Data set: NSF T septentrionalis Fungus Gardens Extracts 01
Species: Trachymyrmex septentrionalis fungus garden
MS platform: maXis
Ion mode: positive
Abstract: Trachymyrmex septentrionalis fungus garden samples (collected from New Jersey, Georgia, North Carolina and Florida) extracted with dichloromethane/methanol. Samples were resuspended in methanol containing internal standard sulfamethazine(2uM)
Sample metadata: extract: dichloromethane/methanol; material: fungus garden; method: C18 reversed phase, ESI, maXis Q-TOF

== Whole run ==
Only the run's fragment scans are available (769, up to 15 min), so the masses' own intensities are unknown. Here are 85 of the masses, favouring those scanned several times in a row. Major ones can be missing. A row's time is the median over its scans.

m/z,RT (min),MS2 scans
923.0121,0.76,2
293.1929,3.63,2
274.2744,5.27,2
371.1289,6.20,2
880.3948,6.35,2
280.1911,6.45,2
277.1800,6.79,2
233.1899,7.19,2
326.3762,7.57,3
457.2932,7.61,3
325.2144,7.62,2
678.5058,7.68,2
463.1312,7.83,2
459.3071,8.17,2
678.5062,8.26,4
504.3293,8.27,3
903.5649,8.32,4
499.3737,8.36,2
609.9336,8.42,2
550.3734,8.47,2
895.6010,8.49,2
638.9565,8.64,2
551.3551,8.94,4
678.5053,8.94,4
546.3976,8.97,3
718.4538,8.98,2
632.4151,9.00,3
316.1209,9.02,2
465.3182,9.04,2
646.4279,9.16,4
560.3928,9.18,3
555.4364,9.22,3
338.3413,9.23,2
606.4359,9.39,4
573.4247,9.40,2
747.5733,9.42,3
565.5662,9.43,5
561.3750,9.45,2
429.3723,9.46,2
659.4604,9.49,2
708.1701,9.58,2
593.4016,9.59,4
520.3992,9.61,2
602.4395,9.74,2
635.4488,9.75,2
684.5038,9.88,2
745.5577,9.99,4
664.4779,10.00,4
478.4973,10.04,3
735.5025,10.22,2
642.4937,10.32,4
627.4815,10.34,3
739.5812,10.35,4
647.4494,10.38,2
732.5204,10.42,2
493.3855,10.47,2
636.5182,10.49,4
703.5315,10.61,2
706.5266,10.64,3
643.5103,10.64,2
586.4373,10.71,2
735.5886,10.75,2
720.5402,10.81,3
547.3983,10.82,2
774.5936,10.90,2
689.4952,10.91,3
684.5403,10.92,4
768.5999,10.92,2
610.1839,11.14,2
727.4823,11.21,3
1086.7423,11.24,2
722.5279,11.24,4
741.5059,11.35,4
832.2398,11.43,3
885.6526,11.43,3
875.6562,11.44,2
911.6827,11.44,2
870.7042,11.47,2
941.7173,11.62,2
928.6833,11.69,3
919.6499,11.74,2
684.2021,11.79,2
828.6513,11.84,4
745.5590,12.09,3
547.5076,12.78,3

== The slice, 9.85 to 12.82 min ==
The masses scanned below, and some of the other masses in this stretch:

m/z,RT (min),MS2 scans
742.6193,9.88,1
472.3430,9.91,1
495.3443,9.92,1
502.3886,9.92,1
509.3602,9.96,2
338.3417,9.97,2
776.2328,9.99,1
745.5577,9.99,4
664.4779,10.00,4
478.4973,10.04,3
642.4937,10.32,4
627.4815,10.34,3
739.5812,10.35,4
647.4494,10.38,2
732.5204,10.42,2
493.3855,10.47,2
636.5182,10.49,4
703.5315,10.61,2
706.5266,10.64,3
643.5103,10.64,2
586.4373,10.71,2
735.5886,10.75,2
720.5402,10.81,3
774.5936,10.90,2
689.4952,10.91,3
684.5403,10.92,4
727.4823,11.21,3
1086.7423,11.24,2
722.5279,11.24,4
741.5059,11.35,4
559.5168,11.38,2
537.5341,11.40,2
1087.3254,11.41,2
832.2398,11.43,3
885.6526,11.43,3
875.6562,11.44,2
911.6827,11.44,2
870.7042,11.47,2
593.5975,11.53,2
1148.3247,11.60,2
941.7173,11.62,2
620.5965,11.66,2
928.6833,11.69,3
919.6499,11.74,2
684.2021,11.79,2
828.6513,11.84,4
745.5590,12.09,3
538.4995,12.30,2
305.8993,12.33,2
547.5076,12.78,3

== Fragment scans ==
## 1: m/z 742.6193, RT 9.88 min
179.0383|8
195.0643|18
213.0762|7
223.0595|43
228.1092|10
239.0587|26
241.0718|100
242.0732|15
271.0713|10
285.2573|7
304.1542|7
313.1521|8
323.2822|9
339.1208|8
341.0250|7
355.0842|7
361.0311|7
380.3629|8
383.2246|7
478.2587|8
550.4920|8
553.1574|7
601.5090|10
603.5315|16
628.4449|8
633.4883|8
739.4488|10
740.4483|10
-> Ion formula probably C43H84NO8+.

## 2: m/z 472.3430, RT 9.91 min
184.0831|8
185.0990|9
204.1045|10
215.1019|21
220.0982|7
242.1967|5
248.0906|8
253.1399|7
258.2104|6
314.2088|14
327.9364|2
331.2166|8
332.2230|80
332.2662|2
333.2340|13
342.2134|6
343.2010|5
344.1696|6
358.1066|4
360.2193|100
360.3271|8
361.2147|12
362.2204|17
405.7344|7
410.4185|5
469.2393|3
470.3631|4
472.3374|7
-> Ion formula probably C29H46NO4+. A better scan would help confirm this.

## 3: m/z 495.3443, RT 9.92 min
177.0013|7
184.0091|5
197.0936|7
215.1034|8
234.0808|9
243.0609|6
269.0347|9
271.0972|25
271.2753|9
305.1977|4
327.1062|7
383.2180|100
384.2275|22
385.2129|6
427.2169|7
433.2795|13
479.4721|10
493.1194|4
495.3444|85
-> Assigned ions: 383.2180 C22H32NaO4+, 215.1034 C12H16NaO2+. Ion formula probably C30H48NaO4+. (p = 0.88) Class: Benzene and substituted derivatives.

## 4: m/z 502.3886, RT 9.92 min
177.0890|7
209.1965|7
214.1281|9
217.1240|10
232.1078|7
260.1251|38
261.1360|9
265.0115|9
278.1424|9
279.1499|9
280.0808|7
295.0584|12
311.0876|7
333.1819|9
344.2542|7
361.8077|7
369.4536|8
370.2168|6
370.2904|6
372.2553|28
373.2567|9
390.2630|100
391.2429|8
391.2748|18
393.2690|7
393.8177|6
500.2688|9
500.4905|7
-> Ion formula probably C31H52NO4+. (p = 0.84)

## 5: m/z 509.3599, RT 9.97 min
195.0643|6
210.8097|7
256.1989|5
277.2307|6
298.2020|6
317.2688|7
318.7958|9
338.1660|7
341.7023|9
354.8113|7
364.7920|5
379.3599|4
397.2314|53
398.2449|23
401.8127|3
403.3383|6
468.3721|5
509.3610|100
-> Ion formula probably C31H50NaO4+. Another ion of the same compound would help confirm this.

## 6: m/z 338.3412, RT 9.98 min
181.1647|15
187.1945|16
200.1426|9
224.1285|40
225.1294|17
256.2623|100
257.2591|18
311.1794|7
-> The ion is C22H44NO+. A better scan would help confirm this.

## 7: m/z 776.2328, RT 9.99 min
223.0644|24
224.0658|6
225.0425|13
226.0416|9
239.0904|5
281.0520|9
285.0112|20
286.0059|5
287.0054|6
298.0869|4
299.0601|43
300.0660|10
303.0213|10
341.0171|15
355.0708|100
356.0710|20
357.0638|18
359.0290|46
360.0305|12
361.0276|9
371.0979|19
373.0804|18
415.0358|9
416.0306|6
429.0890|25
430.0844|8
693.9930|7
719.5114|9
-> Reads as siloxane background ion. (p = 0.95)

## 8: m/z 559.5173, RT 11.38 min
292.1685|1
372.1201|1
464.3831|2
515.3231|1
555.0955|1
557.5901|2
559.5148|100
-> The ion is C34H68N2NaO2+. Another ion of the same compound would help confirm this.

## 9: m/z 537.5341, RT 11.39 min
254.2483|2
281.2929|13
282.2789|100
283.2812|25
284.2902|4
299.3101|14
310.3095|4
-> Ion C34H69N2O2+, likely [M+H]+ of C34H68N2O2; structure open. A better scan would help confirm this. (p = 0.93).
Structure candidates for C34H68N2O2 [M+H]+, most likely first: N-[2-(hexadecanoylamino)ethyl]hexadecanamide, CCCCCCCCCCCCCCCC(=O)NCCNC(=O)CCCCCCCCCCCCCCC: 0.45; not listed: 0.55

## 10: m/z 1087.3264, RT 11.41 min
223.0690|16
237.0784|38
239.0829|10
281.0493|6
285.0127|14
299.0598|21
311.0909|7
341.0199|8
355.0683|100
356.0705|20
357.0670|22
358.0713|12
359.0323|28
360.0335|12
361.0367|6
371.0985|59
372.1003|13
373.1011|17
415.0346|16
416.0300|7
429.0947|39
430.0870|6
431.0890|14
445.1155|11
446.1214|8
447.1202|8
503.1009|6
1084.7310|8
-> Reads as siloxane background ion. (p = 0.95)

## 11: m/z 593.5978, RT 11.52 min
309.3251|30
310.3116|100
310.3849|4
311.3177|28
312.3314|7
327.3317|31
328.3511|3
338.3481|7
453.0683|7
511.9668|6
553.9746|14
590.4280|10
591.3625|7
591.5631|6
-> Ion C38H77N2O2+, likely [M+H]+ of C38H76N2O2; structure open. A better scan would help confirm this. (p = 0.81).
Structure candidates for C38H76N2O2 [M+H]+, most likely first: CCCCCCCCCCCCCCCCCC(=O)NCCNC(=O)CCCCCCCCCCCCCCCCC: 0.35; CC(C)CCCCCCCCCCCCCCC(=O)NCCNC(=O)CCCCCCCCCCCCCCC(C)C: 0.04; not listed: 0.61

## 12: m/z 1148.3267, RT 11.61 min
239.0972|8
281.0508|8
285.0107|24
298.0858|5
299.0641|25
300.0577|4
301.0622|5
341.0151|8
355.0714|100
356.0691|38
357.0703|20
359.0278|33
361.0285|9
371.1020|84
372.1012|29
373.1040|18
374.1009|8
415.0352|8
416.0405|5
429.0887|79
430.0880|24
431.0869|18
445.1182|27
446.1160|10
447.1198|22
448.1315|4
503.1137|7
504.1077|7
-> Reads as siloxane background ion. (p = 0.95)

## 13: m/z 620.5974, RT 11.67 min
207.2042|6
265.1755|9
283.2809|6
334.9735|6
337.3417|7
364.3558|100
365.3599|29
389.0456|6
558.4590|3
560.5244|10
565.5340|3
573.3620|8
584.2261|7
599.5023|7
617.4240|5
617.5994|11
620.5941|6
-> A weak lead: Cer 40:2;O2, C40H77NO3, [M+H]+. (p = 0.53)

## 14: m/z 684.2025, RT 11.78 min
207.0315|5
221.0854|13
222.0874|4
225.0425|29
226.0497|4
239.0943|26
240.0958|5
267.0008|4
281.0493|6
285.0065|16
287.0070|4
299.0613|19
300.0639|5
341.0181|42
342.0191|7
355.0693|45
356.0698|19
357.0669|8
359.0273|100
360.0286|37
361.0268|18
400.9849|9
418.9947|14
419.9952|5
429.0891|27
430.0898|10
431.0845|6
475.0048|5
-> Reads as siloxane background ion. (p = 0.95)

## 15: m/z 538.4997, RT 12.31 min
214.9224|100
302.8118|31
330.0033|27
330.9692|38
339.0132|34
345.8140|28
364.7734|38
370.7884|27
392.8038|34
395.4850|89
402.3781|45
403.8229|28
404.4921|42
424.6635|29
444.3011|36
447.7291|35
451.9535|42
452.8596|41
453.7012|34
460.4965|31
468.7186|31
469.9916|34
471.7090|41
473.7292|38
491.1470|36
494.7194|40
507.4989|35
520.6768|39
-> Reads as inorganic or metal-containing ion. (p = 0.65)

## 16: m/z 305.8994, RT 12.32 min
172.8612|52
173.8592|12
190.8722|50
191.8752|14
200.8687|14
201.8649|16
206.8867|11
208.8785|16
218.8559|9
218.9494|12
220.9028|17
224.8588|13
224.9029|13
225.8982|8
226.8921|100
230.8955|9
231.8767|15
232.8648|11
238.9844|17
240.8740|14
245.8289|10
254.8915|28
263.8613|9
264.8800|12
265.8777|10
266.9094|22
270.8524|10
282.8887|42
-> Reads as inorganic or metal-containing ion. (p = 0.65)

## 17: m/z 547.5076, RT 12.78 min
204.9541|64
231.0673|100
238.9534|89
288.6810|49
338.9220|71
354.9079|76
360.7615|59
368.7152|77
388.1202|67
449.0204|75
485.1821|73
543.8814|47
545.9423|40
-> Reads as inorganic or metal-containing ion. (p = 0.65)

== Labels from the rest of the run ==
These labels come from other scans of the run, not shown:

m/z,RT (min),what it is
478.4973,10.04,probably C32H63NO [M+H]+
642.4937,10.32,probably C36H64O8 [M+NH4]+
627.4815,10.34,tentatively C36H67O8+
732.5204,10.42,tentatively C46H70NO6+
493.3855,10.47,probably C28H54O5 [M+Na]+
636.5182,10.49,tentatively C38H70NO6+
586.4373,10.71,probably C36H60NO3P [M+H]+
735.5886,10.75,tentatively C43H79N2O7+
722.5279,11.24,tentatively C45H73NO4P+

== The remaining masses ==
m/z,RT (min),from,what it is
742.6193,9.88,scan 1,tentatively C43H84NO8+
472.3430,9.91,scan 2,tentatively C29H46NO4+
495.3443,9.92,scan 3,tentatively C30H48NaO4+
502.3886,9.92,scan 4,tentatively C31H52NO4+
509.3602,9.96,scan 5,tentatively C31H50NaO4+
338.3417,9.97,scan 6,probably C22H44NO+
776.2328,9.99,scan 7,probably a siloxane background ion
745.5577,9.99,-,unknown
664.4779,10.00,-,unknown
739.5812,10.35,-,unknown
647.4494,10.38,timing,probably [M+Na]+ of the molecule that gives 642.4937 (C36H64O8)
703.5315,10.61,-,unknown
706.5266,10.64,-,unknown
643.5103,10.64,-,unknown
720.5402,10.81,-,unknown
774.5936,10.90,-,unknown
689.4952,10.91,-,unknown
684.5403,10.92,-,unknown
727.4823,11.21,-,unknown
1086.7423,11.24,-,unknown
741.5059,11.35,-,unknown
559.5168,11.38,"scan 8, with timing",probably [M+Na]+ of the molecule that gives 537.5341 (C34H68N2O2)
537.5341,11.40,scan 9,probably C34H68N2O2 [M+H]+
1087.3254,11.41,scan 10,probably a siloxane background ion
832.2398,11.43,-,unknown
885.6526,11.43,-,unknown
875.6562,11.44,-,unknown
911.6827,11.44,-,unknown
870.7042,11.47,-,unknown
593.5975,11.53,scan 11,probably C38H76N2O2 [M+H]+
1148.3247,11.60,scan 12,probably a siloxane background ion
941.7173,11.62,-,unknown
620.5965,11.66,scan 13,"tentatively Cer 40:2;O2, C40H77NO3 [M+H]+"
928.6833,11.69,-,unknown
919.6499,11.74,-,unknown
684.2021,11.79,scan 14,probably a siloxane background ion
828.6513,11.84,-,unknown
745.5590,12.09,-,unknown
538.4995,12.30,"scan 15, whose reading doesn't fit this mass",unknown
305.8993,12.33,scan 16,probably an inorganic or metal-containing ion
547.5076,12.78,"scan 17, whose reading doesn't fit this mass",unknown

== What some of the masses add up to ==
- At 10.32 min, 2 masses probably come from one molecule, C36H64O8: 642.4937 [M+NH4]+ and 647.4494 [M+Na]+.
- At 11.40 min, 2 masses probably come from one molecule, C34H68N2O2: 537.5341 [M+H]+ and 559.5168 [M+Na]+.